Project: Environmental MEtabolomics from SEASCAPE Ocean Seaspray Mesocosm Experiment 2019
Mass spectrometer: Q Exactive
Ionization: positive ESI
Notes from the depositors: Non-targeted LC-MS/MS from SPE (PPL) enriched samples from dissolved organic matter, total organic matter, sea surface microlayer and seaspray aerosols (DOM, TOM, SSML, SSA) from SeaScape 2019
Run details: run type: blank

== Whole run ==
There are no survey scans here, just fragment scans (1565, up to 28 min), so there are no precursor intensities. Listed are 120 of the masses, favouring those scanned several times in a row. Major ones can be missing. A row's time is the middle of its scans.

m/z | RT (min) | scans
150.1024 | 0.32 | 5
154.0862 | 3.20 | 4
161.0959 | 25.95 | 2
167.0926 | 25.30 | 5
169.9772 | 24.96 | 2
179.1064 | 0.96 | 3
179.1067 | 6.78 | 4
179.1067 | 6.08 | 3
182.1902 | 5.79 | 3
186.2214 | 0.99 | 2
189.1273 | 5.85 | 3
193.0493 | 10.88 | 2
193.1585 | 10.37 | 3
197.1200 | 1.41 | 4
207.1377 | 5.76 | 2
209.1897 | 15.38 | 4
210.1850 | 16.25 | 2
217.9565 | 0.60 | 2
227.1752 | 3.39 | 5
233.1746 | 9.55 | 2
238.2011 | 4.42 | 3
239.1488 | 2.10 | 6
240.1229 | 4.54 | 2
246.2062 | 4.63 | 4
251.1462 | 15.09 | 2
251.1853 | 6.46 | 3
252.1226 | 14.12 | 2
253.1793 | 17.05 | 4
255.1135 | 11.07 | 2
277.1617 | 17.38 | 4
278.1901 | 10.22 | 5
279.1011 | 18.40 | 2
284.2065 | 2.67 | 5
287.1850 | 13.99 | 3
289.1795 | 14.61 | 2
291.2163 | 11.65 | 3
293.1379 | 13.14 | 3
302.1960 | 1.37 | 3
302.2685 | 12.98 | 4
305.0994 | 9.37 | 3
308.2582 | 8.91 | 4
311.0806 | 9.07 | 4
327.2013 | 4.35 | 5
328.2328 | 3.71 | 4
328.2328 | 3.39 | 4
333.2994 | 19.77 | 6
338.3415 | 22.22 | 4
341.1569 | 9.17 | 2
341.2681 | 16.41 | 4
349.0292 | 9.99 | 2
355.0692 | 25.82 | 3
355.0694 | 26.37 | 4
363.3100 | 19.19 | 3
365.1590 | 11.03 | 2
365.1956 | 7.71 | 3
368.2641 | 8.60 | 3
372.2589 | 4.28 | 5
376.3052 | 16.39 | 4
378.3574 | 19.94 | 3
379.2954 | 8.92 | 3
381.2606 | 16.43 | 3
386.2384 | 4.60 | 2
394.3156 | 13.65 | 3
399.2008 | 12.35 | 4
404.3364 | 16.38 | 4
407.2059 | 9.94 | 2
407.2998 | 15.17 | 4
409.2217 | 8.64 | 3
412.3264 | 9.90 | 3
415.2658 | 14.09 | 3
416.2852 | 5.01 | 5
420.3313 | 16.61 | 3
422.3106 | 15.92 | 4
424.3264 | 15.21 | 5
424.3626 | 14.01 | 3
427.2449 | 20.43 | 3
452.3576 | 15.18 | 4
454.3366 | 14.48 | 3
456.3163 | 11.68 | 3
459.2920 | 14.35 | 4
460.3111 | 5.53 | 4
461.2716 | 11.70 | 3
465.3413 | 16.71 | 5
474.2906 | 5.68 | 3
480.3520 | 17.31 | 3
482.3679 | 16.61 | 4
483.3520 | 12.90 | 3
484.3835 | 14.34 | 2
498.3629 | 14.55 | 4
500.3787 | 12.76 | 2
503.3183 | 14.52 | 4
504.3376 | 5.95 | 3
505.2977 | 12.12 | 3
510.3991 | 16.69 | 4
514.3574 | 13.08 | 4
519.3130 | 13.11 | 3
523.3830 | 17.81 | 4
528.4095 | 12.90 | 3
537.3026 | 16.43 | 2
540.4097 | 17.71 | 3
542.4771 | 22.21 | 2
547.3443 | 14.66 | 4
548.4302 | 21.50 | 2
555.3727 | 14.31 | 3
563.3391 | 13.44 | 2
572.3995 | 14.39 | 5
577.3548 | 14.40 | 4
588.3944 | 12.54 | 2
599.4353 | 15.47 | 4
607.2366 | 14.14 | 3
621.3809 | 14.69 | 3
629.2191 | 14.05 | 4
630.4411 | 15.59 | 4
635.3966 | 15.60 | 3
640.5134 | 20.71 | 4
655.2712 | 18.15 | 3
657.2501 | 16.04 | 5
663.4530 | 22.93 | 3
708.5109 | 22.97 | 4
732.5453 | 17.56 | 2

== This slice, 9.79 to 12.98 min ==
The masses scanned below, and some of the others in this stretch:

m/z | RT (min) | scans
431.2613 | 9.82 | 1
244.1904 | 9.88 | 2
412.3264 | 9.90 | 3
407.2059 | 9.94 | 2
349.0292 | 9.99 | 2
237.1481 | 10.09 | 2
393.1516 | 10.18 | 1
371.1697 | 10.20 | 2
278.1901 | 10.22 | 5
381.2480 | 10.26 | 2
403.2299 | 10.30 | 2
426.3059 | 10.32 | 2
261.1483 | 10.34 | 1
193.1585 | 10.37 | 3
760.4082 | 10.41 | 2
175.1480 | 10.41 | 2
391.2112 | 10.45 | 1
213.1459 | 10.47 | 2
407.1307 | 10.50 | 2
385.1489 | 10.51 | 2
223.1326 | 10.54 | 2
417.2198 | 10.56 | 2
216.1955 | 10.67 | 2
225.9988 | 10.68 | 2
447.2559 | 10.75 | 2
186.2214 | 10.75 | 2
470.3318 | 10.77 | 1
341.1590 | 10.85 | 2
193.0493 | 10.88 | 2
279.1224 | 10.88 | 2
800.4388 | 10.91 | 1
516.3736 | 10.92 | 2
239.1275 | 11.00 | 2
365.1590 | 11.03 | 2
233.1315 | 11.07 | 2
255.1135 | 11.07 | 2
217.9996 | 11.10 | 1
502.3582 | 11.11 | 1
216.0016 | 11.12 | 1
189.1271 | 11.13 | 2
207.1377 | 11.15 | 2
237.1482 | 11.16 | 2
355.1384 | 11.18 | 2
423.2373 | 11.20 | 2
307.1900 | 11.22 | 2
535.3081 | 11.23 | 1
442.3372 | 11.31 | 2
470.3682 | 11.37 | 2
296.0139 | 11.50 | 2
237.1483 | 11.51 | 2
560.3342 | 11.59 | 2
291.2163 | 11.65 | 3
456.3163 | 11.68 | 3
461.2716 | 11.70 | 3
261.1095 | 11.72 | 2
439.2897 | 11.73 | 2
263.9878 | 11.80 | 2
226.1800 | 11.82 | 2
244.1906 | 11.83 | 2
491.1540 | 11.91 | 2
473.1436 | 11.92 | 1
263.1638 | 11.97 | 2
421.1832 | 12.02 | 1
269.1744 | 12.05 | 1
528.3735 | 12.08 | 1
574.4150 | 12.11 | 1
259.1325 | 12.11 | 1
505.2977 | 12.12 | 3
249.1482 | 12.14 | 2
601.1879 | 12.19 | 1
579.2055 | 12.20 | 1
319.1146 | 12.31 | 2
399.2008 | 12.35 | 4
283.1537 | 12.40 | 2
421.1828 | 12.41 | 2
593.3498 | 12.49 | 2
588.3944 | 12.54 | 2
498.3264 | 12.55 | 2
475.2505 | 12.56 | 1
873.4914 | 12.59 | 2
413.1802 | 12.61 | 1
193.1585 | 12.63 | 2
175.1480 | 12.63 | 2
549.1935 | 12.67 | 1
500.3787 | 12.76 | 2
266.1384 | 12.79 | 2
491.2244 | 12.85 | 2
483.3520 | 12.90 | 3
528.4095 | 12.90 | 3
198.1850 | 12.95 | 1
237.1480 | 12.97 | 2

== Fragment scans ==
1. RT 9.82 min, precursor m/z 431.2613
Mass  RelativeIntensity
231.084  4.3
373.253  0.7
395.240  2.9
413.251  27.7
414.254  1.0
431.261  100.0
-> Likely formula C20H40O8 ([M+Na]+, ion C20H40NaO8+). Class: Fatty Acyls.
Peak formulas, by exact mass:
m/z 431.261 precursor
m/z 413.251 C20H38NaO7+ (H2O lost)
m/z 231.084 C8H16NaO6+

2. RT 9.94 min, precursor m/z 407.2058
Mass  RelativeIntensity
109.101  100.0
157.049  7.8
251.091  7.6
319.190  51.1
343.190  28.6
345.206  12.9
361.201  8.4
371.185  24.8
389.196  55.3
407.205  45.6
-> Likely formula C22H30O7 ([M+H]+, ion C22H31O7+).
Peak formulas, by exact mass:
m/z 407.205 precursor
m/z 389.196 C22H29O6+ (H2O lost)
m/z 371.185 C22H27O5+ (2 H2O lost)
m/z 361.201 C21H29O5+ (CH2O2 lost)
m/z 345.206 C21H29O4+ (CH2O3 lost)
m/z 343.190 C21H27O4+ (CH2O2 + H2O lost)
m/z 319.190 C19H27O4+ (C3H4O3 lost)
m/z 251.091 C13H15O5+
m/z 157.049 C7H9O4+
m/z 109.101 C8H13+

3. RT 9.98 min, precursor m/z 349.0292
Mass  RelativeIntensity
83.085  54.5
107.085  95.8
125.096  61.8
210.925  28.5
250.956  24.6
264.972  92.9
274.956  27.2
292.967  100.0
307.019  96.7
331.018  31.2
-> Mass differences fit H2O to 331.018, C2H2O to 307.019, C4H8 to 292.967. Ranked ion formulas (unconfirmed): C10H15NaO10P+, score 0.54; C14H14BrN4O2+, score 0.27; C17H14ClO4S+, score 0.08. The first would be C10H15O10P as [M+Na]+. Under C10H15NaO10P+: assigned product ions: 331.018 C10H13NaO9P+, 307.019 C8H13NaO9P+, 292.967 C6H7NaO10P+, 274.956 C6H5NaO9P+, 264.972 C5H7NaO9P+, 250.956 C4H5NaO9P+, 125.096 C8H13O+, 107.085 C8H11+, 83.085 C6H11+. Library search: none.

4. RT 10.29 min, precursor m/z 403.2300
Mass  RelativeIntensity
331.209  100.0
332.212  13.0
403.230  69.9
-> Likely formula C18H36O8 ([M+Na]+, ion C18H36NaO8+).
Peak formulas, by exact mass:
m/z 403.230 precursor
m/z 331.209 C15H32NaO6+ (C3H4O2 lost)

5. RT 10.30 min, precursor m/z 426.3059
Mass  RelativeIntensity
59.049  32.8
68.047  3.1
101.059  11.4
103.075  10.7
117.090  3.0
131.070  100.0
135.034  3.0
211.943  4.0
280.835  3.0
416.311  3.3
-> Best ion formula, uncertain: C20H44NO8+.
Peak formulas, by exact mass:
m/z 131.070 C6H11O3+
m/z 103.075 C5H11O2+
m/z 101.059 C5H9O2+
m/z 59.049 C3H7O+

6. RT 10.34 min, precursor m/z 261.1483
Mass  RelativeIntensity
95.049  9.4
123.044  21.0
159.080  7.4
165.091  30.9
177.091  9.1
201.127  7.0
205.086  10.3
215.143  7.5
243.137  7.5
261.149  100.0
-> Composition C16H21O3+; not identified further.
Peak formulas, by exact mass:
m/z 261.149 precursor
m/z 243.137 C16H19O2+ (H2O lost)
m/z 215.143 C15H19O+ (CH2O2 lost)
m/z 205.086 C12H13O3+ (C4H8 lost)
m/z 201.127 C14H17O+ (C2H4O2 lost)
m/z 177.091 C11H13O2+ (C5H8O lost)
m/z 165.091 C10H13O2+ (C6H8O lost)
m/z 159.080 C11H11O+
m/z 123.044 C7H7O2+
m/z 95.049 C6H7O+

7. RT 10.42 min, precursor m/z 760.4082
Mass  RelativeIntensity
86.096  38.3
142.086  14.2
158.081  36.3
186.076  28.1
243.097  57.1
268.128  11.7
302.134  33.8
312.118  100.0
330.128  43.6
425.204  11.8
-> Best ion formula, uncertain: C33H58N7O13+.
Peak formulas, by exact mass:
m/z 425.204 C21H31NO8+•
m/z 330.128 C13H20N3O7+
m/z 312.118 C13H18N3O6+
m/z 302.134 C12H20N3O6+
m/z 268.128 C12H18N3O4+
m/z 243.097 C10H15N2O5+
m/z 158.081 C7H12NO3+
m/z 142.086 C7H12NO2+
m/z 86.096 C5H12N+

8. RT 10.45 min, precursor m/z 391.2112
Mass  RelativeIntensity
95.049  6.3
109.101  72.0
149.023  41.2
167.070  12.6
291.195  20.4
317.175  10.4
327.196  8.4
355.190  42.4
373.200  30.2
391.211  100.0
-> Composition C22H31O6+; not identified further.
Peak formulas, by exact mass:
m/z 391.211 precursor
m/z 373.200 C22H29O5+ (H2O lost)
m/z 355.190 C22H27O4+ (2 H2O lost)
m/z 327.196 C21H27O3+ (CH2O2 + H2O lost)
m/z 317.175 C19H25O4+ (C3H6O2 lost)
m/z 291.195 C18H27O3+
m/z 167.070 C9H11O3+
m/z 149.023 C8H5O3+
m/z 109.101 C8H13+
m/z 95.049 C6H7O+

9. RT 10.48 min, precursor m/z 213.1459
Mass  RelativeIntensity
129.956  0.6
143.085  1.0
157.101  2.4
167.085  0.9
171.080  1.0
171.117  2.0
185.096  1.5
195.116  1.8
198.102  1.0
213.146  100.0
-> No formula scored well. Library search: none.

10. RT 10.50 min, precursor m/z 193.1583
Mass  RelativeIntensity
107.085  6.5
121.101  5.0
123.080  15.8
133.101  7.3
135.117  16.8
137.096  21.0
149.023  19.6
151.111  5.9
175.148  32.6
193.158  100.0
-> Likely formula C13H20O ([M+H]+, ion C13H21O+).
Peak formulas, by exact mass:
m/z 193.158 precursor
m/z 175.148 C13H19+ (H2O lost)
m/z 151.111 C10H15O+ (C3H6 lost)
m/z 137.096 C9H13O+ (C4H8 lost)
m/z 135.117 C10H15+ (C3H6O lost)
m/z 133.101 C10H13+ (C3H8O lost)
m/z 123.080 C8H11O+ (C5H10 lost)
m/z 121.101 C9H13+ (C4H8O lost)
m/z 107.085 C8H11+ (C5H10O lost)
Possible structures for C13H20O [M+H]+ (probability):
0.26 beta-ionone, CC(=O)C=CC1=C(C)CCCC1(C)C
0.74 other

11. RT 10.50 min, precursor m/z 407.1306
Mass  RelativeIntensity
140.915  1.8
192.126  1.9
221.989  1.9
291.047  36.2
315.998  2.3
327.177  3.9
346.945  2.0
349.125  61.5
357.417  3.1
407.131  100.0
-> Best ion formula, uncertain: C18H24NaO9+. This scan alone may not settle the call.
Peak formulas, by exact mass:
m/z 407.131 precursor
m/z 349.125 C16H22NaO7+ (C2H2O2 lost)
m/z 291.047 C12H12NaO7+

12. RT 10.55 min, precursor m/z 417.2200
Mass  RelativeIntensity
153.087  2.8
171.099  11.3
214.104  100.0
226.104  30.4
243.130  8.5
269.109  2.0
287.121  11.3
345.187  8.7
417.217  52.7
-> Ranked ion formulas (unconfirmed): C17H34N2NaO8+, score 0.12. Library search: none.

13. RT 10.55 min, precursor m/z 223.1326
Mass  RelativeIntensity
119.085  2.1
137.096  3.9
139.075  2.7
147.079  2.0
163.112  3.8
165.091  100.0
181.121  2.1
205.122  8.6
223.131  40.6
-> Likely formula C13H18O3 ([M+H]+, ion C13H19O3+).
Peak formulas, by exact mass:
m/z 223.131 precursor
m/z 205.122 C13H17O2+ (H2O lost)
m/z 165.091 C10H13O2+ (C3H6O lost)
Possible structures for C13H18O3 [M+H]+ (probability):
0.10 2,5,7,8-tetramethyl-3,4-dihydrochromene-2,6-diol, Cc1c(C)c2c(c(C)c1O)CCC(C)(O)O2
0.90 other

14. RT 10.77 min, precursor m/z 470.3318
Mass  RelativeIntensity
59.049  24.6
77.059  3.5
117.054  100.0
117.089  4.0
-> Fragments with one fitting formula: 117.054 C5H9O3+, 59.049 C3H7O+. No formula scored well. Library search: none.

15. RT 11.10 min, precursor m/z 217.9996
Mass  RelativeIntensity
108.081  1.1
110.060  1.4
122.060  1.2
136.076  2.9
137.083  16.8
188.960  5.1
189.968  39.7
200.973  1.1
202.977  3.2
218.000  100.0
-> Best ion formula, uncertain: C8H11BrNO+. What was isolated is the M+2 isotope of that ion.

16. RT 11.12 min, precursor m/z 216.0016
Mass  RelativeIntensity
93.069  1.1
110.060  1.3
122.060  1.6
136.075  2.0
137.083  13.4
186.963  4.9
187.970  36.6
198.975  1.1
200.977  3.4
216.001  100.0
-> Likely formula C8H10BrNO ([M+H]+, ion C8H11BrNO+).
Peak formulas, by exact mass:
m/z 216.001 precursor
m/z 187.970 C6H7BrNO+ (C2H4 lost)
m/z 186.963 C6H6BrNO+•
m/z 137.083 C8H11NO+•
m/z 136.075 C8H10NO+ (HBr lost)
m/z 122.060 C7H8NO+ (CH3Br lost)
Possible structures for C8H10BrNO [M+H]+ (probability):
0.19 CCNc1cc(Br)ccc1O (in silico)
0.81 other

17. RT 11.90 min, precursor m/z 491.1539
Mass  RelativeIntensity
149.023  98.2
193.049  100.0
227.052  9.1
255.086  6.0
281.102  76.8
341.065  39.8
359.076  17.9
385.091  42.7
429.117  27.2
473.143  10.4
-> Composition C24H27O11+; not identified further.
Peak formulas, by exact mass:
m/z 473.143 C24H25O10+ (H2O lost)
m/z 429.117 C22H21O9+ (C2H6O2 lost)
m/z 385.091 C20H17O8+
m/z 359.076 C18H15O8+
m/z 341.065 C18H13O7+
m/z 281.102 C14H17O6+
m/z 255.086 C12H15O6+
m/z 193.049 C10H9O4+
m/z 149.023 C8H5O3+

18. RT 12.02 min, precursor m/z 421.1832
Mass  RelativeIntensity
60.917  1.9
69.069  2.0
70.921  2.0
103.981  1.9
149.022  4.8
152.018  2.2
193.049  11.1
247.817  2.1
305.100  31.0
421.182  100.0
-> Likely formula C20H30O8 ([M+Na]+, ion C20H30NaO8+). This scan alone may not settle the call.
Peak formulas, by exact mass:
m/z 421.182 precursor
m/z 305.100 C14H18NaO6+
m/z 193.049 C10H9O4+
m/z 149.022 C8H5O3+
m/z 69.069 C5H9+
Possible structures for C20H30O8 [M+Na]+ (probability):
0.17 bis[2-(2-ethoxyethoxy)ethyl] benzene-1,2-dicarboxylate, CCOCCOCCOC(=O)c1ccccc1C(=O)OCCOCCOCC
0.05 bis[2-(2-ethoxyethoxy)ethyl] benzene-1,3-dicarboxylate, CCOCCOCCOC(=O)c1cccc(C(=O)OCCOCCOCC)c1
0.04 bis[2-(2-ethoxyethoxy)ethyl] benzene-1,4-dicarboxylate, CCOCCOCCOC(=O)c1ccc(C(=O)OCCOCCOCC)cc1
0.03 bis[1-(1-ethoxyethoxy)ethyl] benzene-1,4-dicarboxylate, CCOC(C)OC(C)OC(=O)c1ccc(C(=O)OC(C)OC(C)OCC)cc1
0.03 CC(O)COCC(C)OC(=O)c1ccc(C(=O)OC(C)COCC(C)O)cc1
0.68 other

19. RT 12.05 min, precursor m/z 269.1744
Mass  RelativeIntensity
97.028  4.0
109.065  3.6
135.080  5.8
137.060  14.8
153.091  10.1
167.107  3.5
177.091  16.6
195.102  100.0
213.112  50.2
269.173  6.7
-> Composition C15H25O4+; not identified further.
Peak formulas, by exact mass:
m/z 269.173 precursor
m/z 213.112 C11H17O4+ (C4H8 lost)
m/z 195.102 C11H15O3+ (C4H10O lost)
m/z 153.091 C9H13O2+
m/z 137.060 C8H9O2+
m/z 135.080 C9H11O+
m/z 97.028 C5H5O2+

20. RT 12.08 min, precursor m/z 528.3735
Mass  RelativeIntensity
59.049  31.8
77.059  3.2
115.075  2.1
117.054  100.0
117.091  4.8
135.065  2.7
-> Likely formula C25H50O10 ([M+NH4]+, ion C25H54NO10+).
Peak formulas, by exact mass:
m/z 117.091 C6H13O2+
m/z 117.054 C5H9O3+
m/z 59.049 C3H7O+

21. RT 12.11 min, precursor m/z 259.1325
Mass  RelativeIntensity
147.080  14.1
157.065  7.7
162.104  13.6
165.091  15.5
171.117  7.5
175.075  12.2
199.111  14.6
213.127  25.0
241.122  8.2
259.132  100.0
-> Composition C16H19O3+; not identified further.
Peak formulas, by exact mass:
m/z 259.132 precursor
m/z 241.122 C16H17O2+ (H2O lost)
m/z 213.127 C15H17O+ (CH2O2 lost)
m/z 199.111 C14H15O+ (C2H4O2 lost)
m/z 175.075 C11H11O2+ (C5H8O lost)
m/z 171.117 C13H15+ (C3H4O3 lost)
m/z 165.091 C10H13O2+ (C6H6O lost)
m/z 162.104 C11H14O+•
m/z 157.065 C11H9O+
m/z 147.080 C10H11O+

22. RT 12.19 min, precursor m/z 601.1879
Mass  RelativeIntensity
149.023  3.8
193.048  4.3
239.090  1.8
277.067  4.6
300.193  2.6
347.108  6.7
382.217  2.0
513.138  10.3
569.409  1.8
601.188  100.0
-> Best ion formula, uncertain: C28H34NaO13+.
Peak formulas, by exact mass:
m/z 601.188 precursor
m/z 513.138 C26H25O11+
m/z 347.108 C16H20NaO7+
m/z 277.067 C12H14NaO6+
m/z 239.090 C12H15O5+
m/z 149.023 C8H5O3+

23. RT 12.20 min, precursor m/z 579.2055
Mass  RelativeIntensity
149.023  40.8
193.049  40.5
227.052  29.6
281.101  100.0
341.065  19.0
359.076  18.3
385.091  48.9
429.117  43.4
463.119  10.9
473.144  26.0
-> Likely formula C26H36O13 ([M+Na]+, ion C26H36NaO13+). This scan alone may not settle the call.
Peak formulas, by exact mass:
m/z 473.144 C24H25O10+
m/z 463.119 C20H24NaO11+
m/z 281.101 C14H17O6+
m/z 227.052 C8H12NaO6+
m/z 193.049 C10H9O4+
m/z 149.023 C8H5O3+

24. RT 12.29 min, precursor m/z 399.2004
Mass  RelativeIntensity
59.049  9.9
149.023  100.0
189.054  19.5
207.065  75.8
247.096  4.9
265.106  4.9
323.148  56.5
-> Likely formula C20H30O8 ([M+H]+, ion C20H31O8+).
Peak formulas, by exact mass:
m/z 323.148 C17H23O6+ (C3H8O2 lost)
m/z 265.106 C14H17O5+
m/z 207.065 C11H11O4+
m/z 189.054 C11H9O3+
m/z 149.023 C8H5O3+
m/z 59.049 C3H7O+
Possible structures for C20H30O8 [M+H]+ (probability):
0.21 bis[2-(2-hydroxypropoxy)propyl] benzene-1,4-dicarboxylate, CC(O)COC(C)COC(=O)c1ccc(C(=O)OCC(C)OCC(C)O)cc1
0.08 CC(O)COCC(C)OC(=O)c1ccc(C(=O)OC(C)COCC(C)O)cc1
0.06 bis[3-(3-hydroxypropoxy)propyl] benzene-1,4-dicarboxylate, O=C(OCCCOCCCO)c1ccc(C(=O)OCCCOCCCO)cc1
0.05 bis[3-(3-hydroxypropoxy)propyl] benzene-1,3-dicarboxylate, O=C(OCCCOCCCO)c1cccc(C(=O)OCCCOCCCO)c1
0.60 other

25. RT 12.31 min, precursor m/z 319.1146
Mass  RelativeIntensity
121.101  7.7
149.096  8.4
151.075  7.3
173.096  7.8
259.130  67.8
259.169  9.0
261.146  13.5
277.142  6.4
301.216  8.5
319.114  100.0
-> Best ion formula, uncertain: C15H20NaO6+.
Peak formulas, by exact mass:
m/z 319.114 precursor
m/z 173.096 C12H13O+
m/z 151.075 C9H11O2+
m/z 149.096 C10H13O+
m/z 121.101 C9H13+

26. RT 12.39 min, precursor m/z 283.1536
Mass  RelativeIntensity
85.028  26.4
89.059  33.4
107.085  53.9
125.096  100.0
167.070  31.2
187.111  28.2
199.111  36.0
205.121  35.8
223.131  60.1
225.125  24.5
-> Likely formula C15H22O5 ([M+H]+, ion C15H23O5+).
Peak formulas, by exact mass:
m/z 205.121 C13H17O2+ (C2H6O3 lost)
m/z 199.111 C14H15O+
m/z 187.111 C13H15O+
m/z 167.070 C9H11O3+
m/z 125.096 C8H13O+
m/z 107.085 C8H11+
m/z 89.059 C4H9O2+
m/z 85.028 C4H5O2+
Possible structures for C15H22O5 [M+H]+ (probability):
0.48 artemisinin, CC1CCC2C(C)C(=O)OC3OC4(C)CCC1C32OO4
0.04 CC(C=CC1(O)C2(C)COC1(C)CC(O)C2)=CC(=O)O
0.04 Artemisinin G, CC(=O)OC1OC(=O)C(C)C2CCC(C)C3CCOC132
0.04 CC(=O)OC1CC(=O)C(=O)C(C)=CC(C)(C)C(C)(O)C1
0.40 other

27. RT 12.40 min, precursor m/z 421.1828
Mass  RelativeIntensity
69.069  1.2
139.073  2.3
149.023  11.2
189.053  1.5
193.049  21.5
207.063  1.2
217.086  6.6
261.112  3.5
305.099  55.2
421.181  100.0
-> Appears at about the same time as scan 24, and together they fit one molecule, C20H30O8, as [M+H]+ there and [M+Na]+ here. So this ion is probably C20H30NaO8+.
Peak formulas, by exact mass:
m/z 421.181 precursor
m/z 305.099 C14H18NaO6+
m/z 261.112 C15H17O4+
m/z 217.086 C13H13O3+
m/z 193.049 C10H9O4+
m/z 149.023 C8H5O3+
m/z 139.073 C6H12NaO2+
Possible structures for C20H30O8 [M+Na]+ (probability):
0.24 bis[2-(2-ethoxyethoxy)ethyl] benzene-1,2-dicarboxylate, CCOCCOCCOC(=O)c1ccccc1C(=O)OCCOCCOCC
0.06 bis[2-(2-ethoxyethoxy)ethyl] benzene-1,3-dicarboxylate, CCOCCOCCOC(=O)c1cccc(C(=O)OCCOCCOCC)c1
0.05 bis[2-(2-ethoxyethoxy)ethyl] benzene-1,4-dicarboxylate, CCOCCOCCOC(=O)c1ccc(C(=O)OCCOCCOCC)cc1
0.04 bis[1-(1-ethoxyethoxy)ethyl] benzene-1,4-dicarboxylate, CCOC(C)OC(C)OC(=O)c1ccc(C(=O)OC(C)OC(C)OCC)cc1
0.04 CC(O)COCC(C)OC(=O)c1ccc(C(=O)OC(C)COCC(C)O)cc1
0.57 other

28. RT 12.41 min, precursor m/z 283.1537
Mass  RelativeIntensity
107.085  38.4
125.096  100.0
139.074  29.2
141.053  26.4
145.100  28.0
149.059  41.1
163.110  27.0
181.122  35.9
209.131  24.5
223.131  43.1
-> Best ion formula, uncertain: C15H23O5+.
Peak formulas, by exact mass:
m/z 181.122 C11H17O2+
m/z 149.059 C9H9O2+
m/z 145.100 C11H13+
m/z 139.074 C8H11O2+
m/z 125.096 C8H13O+
m/z 107.085 C8H11+

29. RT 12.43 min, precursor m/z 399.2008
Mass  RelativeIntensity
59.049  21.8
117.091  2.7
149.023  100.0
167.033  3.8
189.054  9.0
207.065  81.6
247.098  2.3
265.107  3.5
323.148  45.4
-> Likely formula C20H30O8 ([M+H]+, ion C20H31O8+).
Peak formulas, by exact mass:
m/z 323.148 C17H23O6+ (C3H8O2 lost)
m/z 207.065 C11H11O4+
m/z 189.054 C11H9O3+
m/z 149.023 C8H5O3+
m/z 59.049 C3H7O+
Possible structures for C20H30O8 [M+H]+ (probability):
0.21 bis[2-(2-hydroxypropoxy)propyl] benzene-1,4-dicarboxylate, CC(O)COC(C)COC(=O)c1ccc(C(=O)OCC(C)OCC(C)O)cc1
0.08 CC(O)COCC(C)OC(=O)c1ccc(C(=O)OC(C)COCC(C)O)cc1
0.06 bis[3-(3-hydroxypropoxy)propyl] benzene-1,4-dicarboxylate, O=C(OCCCOCCCO)c1ccc(C(=O)OCCCOCCCO)cc1
0.05 bis[3-(3-hydroxypropoxy)propyl] benzene-1,3-dicarboxylate, O=C(OCCCOCCCO)c1cccc(C(=O)OCCCOCCCO)c1
0.60 other

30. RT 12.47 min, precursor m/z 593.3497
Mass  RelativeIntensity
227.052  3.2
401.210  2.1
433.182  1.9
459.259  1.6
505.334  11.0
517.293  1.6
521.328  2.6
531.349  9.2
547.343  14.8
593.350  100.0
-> Best ion formula, uncertain: C27H54NaO12+. This scan alone may not settle the call.
Peak formulas, by exact mass:
m/z 593.350 precursor
m/z 547.343 C26H52NaO10+ (CH2O2 lost)
m/z 531.349 C26H52NaO9+ (CH2O3 lost)
m/z 521.328 C24H50NaO10+ (C3H4O2 lost)
m/z 505.334 C24H50NaO9+ (C3H4O3 lost)

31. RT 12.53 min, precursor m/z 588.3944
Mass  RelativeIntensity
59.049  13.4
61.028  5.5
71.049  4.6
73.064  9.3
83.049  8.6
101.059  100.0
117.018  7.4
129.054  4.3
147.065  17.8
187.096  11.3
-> Likely formula C27H54O12 ([M+NH4]+, ion C27H58NO12+).
Peak formulas, by exact mass:
m/z 187.096 C9H15O4+
m/z 147.065 C6H11O4+
m/z 129.054 C6H9O3+
m/z 117.018 C4H5O4+
m/z 101.059 C5H9O2+
m/z 83.049 C5H7O+
m/z 73.064 C4H9O+
m/z 71.049 C4H7O+
m/z 61.028 C2H5O2+
m/z 59.049 C3H7O+

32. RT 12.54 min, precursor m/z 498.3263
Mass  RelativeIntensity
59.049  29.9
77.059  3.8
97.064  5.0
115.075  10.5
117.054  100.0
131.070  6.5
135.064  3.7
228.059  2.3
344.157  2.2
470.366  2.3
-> Best ion formula, uncertain: C23H48NO10+.
Peak formulas, by exact mass:
m/z 131.070 C6H11O3+
m/z 117.054 C5H9O3+
m/z 115.075 C6H11O2+
m/z 97.064 C6H9O+
m/z 59.049 C3H7O+

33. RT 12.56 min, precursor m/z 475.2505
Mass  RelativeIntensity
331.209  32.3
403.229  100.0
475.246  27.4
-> Likely formula C21H40O10 ([M+Na]+, ion C21H40NaO10+). This scan alone may not settle the call.
Peak formulas, by exact mass:
m/z 475.246 precursor
m/z 403.229 C18H36NaO8+ (C3H4O2 lost)
m/z 331.209 C15H32NaO6+

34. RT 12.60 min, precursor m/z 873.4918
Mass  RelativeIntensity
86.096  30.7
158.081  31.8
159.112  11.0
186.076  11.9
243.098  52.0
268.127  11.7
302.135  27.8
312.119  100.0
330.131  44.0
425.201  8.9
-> Best ion formula, uncertain: C39H69N8O14+.
Peak formulas, by exact mass:
m/z 330.131 C14H16N7O3+
m/z 268.127 C10H16N6O3+•
m/z 186.076 C8H12NO4+
m/z 159.112 C7H15N2O2+
m/z 158.081 C7H12NO3+
m/z 86.096 C5H12N+

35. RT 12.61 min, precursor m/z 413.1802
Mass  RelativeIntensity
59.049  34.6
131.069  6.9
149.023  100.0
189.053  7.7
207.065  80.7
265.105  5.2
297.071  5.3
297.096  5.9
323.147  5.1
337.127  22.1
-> Likely formula C20H28O9 ([M+H]+, ion C20H29O9+).
Peak formulas, by exact mass:
m/z 337.127 C17H21O7+ (C3H8O2 lost)
m/z 297.096 C14H17O7+
m/z 207.065 C11H11O4+
m/z 189.053 C11H9O3+
m/z 149.023 C8H5O3+
m/z 131.069 C6H11O3+
m/z 59.049 C3H7O+

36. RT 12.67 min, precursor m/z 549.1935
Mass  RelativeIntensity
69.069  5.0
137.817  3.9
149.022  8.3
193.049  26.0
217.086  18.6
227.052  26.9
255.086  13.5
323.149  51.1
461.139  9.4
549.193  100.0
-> Likely formula C25H34O12 ([M+Na]+, ion C25H34NaO12+).
Peak formulas, by exact mass:
m/z 549.193 precursor
m/z 461.139 C21H26NaO10+ (C4H8O2 lost)
m/z 323.149 C17H23O6+
m/z 255.086 C12H15O6+
m/z 227.052 C8H12NaO6+
m/z 217.086 C13H13O3+
m/z 193.049 C10H9O4+
m/z 149.022 C8H5O3+
m/z 69.069 C5H9+

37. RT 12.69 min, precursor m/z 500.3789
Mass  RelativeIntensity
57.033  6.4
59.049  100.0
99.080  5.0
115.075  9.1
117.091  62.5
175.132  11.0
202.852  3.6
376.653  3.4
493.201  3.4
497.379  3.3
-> [M+NH4]+ of C24H50O9, probably PPG (8), CC(O)COC(C)COC(C)COC(C)COC(C)COC(C)COC(C)COC(C)CO. Class: Organooxygen compounds.
Peak formulas, by exact mass:
m/z 175.132 C9H19O3+
m/z 117.091 C6H13O2+
m/z 115.075 C6H11O2+
m/z 99.080 C6H11O+
m/z 59.049 C3H7O+
m/z 57.033 C3H5O+
Possible structures for C24H50O9 [M+NH4]+ (probability):
0.70 PPG (8), CC(O)COC(C)COC(C)COC(C)COC(C)COC(C)COC(C)COC(C)CO
0.06 CC(O)COC(C)COC(C)COC(C)COCC(C)OCC(C)OCC(C)OCC(C)O
0.24 other

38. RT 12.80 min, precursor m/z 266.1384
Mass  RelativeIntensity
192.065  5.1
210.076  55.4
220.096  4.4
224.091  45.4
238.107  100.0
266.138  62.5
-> Composition C14H20NO4+; not identified further.
Peak formulas, by exact mass:
m/z 266.138 precursor
m/z 238.107 C12H16NO4+ (C2H4 lost)
m/z 224.091 C11H14NO4+ (C3H6 lost)
m/z 220.096 C12H14NO3+ (C2H6O lost)
m/z 210.076 C10H12NO4+ (C4H8 lost)
m/z 192.065 C10H10NO3+ (C4H10O lost)

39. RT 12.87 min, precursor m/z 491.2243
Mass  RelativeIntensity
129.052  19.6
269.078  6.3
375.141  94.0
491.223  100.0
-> Best ion formula, uncertain: C24H36NaO9+.
Peak formulas, by exact mass:
m/z 491.223 precursor
m/z 375.141 C18H24NaO7+
m/z 269.078 C14H14NaO4+
m/z 129.052 C4H10NaO3+

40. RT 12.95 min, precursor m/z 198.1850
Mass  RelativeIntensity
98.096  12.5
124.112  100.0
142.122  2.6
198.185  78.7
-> Likely formula C12H23NO ([M+H]+, ion C12H24NO+).
Peak formulas, by exact mass:
m/z 198.185 precursor
m/z 124.112 C8H14N+ (C4H10O lost)
m/z 98.096 C6H12N+
Possible structures (probability):
0.07 C[N+]12CCCCC1C(CCO)CCC2 as [M]+
0.04 CCN1OC(C)(C)C2CCC(C)CC21 as [M+H]+
0.89 other

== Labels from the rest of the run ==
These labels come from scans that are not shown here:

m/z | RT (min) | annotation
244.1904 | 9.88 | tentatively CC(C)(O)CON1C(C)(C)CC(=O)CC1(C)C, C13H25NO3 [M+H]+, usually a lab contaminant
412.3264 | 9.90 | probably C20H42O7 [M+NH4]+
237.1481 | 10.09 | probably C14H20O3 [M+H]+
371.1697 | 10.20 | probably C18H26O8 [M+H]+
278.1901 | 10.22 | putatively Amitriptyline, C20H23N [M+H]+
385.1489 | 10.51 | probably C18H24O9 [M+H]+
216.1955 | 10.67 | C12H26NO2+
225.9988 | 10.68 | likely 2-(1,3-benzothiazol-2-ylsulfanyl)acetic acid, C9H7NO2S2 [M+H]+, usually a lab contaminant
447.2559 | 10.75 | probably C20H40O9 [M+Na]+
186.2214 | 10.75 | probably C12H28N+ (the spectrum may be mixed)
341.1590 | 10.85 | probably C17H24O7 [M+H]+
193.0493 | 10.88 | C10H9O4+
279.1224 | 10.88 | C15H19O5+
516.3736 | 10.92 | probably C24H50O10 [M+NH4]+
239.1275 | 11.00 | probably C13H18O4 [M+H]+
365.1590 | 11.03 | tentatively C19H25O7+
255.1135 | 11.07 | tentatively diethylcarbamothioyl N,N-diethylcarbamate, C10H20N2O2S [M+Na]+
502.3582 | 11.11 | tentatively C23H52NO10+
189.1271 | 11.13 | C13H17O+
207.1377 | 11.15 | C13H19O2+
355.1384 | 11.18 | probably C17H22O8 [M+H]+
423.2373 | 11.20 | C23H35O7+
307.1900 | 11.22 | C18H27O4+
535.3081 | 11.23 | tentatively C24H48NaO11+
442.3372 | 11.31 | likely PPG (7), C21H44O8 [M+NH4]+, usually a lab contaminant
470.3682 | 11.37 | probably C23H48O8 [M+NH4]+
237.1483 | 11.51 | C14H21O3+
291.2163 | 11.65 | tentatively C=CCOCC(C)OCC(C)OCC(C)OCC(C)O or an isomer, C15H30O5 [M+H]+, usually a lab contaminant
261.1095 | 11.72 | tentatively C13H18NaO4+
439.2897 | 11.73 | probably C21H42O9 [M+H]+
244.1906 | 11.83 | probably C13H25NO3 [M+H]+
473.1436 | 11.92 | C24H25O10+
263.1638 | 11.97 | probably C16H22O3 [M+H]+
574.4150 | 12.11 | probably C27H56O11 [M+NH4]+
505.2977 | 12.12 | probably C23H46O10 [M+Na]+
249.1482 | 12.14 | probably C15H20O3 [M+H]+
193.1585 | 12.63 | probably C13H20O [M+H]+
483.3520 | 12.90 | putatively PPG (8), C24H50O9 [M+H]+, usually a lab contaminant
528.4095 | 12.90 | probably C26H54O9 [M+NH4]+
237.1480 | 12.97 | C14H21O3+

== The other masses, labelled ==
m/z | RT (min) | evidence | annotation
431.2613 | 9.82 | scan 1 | probably C20H40O8 [M+Na]+
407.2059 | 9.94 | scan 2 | probably C22H30O7 [M+H]+
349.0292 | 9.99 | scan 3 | unassigned
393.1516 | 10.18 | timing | probably [M+Na]+ of the molecule that gives 371.1697 (C18H26O8)
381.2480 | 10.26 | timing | probably [M+H]+ of the molecule that gives 403.2299 (C18H36O8)
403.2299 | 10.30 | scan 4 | probably C18H36O8 [M+Na]+
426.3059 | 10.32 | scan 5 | tentatively C20H44NO8+
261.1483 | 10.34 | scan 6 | C16H21O3+
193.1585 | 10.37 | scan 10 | probably C13H20O [M+H]+
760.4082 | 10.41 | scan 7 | tentatively C33H58N7O13+
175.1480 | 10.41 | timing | probably [M+H-H2O]+ of the molecule that gives 193.1585 (C13H20O)
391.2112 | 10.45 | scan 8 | C22H31O6+
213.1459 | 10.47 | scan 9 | unassigned
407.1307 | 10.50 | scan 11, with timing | probably [M+Na]+ of the molecule that gives 385.1489 (C18H24O9)
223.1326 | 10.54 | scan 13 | probably C13H18O3 [M+H]+
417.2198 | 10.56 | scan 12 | unassigned
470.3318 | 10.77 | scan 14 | unassigned
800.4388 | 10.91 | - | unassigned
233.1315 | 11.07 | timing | probably [M+H]+ of the molecule that gives 255.1135 (tentatively diethylcarbamothioyl N,N-diethylcarbamate)
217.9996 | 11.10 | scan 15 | perhaps an isotope peak of C8H11BrNO+
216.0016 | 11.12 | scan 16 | probably C8H10BrNO [M+H]+
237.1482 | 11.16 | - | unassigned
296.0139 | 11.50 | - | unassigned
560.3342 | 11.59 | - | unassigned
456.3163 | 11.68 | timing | probably [M+NH4]+ of the molecule that gives 439.2897 (C21H42O9)
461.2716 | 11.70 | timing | probably [M+Na]+ of the molecule that gives 439.2897 (C21H42O9)
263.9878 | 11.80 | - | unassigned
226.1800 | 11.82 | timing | probably [M+H-H2O]+ of the molecule that gives 244.1906 (C13H25NO3)
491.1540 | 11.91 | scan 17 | C24H27O11+
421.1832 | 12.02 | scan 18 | probably C20H30O8 [M+Na]+
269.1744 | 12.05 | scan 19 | C15H25O4+
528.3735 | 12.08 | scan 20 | probably C25H50O10 [M+NH4]+
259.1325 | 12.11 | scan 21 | C16H19O3+
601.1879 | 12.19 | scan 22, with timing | tentatively C28H34NaO13+, though it may just be [M+2Na-H]+ of the molecule that gives 579.2055 (C26H36O13)
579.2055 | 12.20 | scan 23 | probably C26H36O13 [M+Na]+
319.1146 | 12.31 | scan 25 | tentatively C15H20NaO6+
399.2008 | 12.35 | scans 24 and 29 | probably C20H30O8 [M+H]+
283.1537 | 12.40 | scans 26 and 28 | probably C15H22O5 [M+H]+
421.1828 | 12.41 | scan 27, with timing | probably [M+Na]+ of the molecule that gives 399.2008 (C20H30O8)
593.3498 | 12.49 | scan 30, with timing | probably [M+Na]+ of the molecule that gives 588.3944 (C27H54O12)
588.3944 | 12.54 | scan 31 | probably C27H54O12 [M+NH4]+
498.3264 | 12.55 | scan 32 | tentatively C23H48NO10+
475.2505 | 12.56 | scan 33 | probably C21H40O10 [M+Na]+
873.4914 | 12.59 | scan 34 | tentatively C39H69N8O14+
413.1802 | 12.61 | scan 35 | probably C20H28O9 [M+H]+
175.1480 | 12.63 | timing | probably [M+H-H2O]+ of the molecule that gives 193.1585 (C13H20O)
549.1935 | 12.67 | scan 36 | probably C25H34O12 [M+Na]+
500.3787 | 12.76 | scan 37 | likely PPG (8), C24H50O9 [M+NH4]+, usually a lab contaminant
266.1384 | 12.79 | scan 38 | C14H20NO4+
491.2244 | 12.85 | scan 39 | tentatively C24H36NaO9+
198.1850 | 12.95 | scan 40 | probably C12H23NO [M+H]+

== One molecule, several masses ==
- At 10.20 min, 2 masses probably come from one molecule, C18H26O8: 371.1697 [M+H]+ and 393.1516 [M+Na]+.
- At 10.30 min, 2 masses probably come from one molecule, C18H36O8: 403.2299 [M+Na]+ and 381.2480 [M+H]+.
- At 10.37 min, 2 masses probably come from one molecule, C13H20O: 193.1585 [M+H]+ and 175.1480 [M+H-H2O]+.
- At 10.51 min, 2 masses probably come from one molecule, C18H24O9: 385.1489 [M+H]+ and 407.1307 [M+Na]+.
- At 11.07 min, 2 masses probably come from one molecule, tentatively diethylcarbamothioyl N,N-diethylcarbamate (C10H20N2O2S): 255.1135 [M+Na]+ and 233.1315 [M+H]+.
- At 11.73 min, 3 masses probably come from one molecule, C21H42O9: 439.2897 [M+H]+, 461.2716 [M+Na]+ and 456.3163 [M+NH4]+.
- At 11.83 min, 2 masses probably come from one molecule, C13H25NO3: 244.1906 [M+H]+ and 226.1800 [M+H-H2O]+.
- At 12.35 min, 2 masses probably come from one molecule, C20H30O8: 399.2008 [M+H]+ and 421.1828 [M+Na]+.
- At 12.54 min, 2 masses probably come from one molecule, C27H54O12: 588.3944 [M+NH4]+ and 593.3498 [M+Na]+.
- At 12.63 min, 2 masses probably come from one molecule, C13H20O: 193.1585 [M+H]+ and 175.1480 [M+H-H2O]+.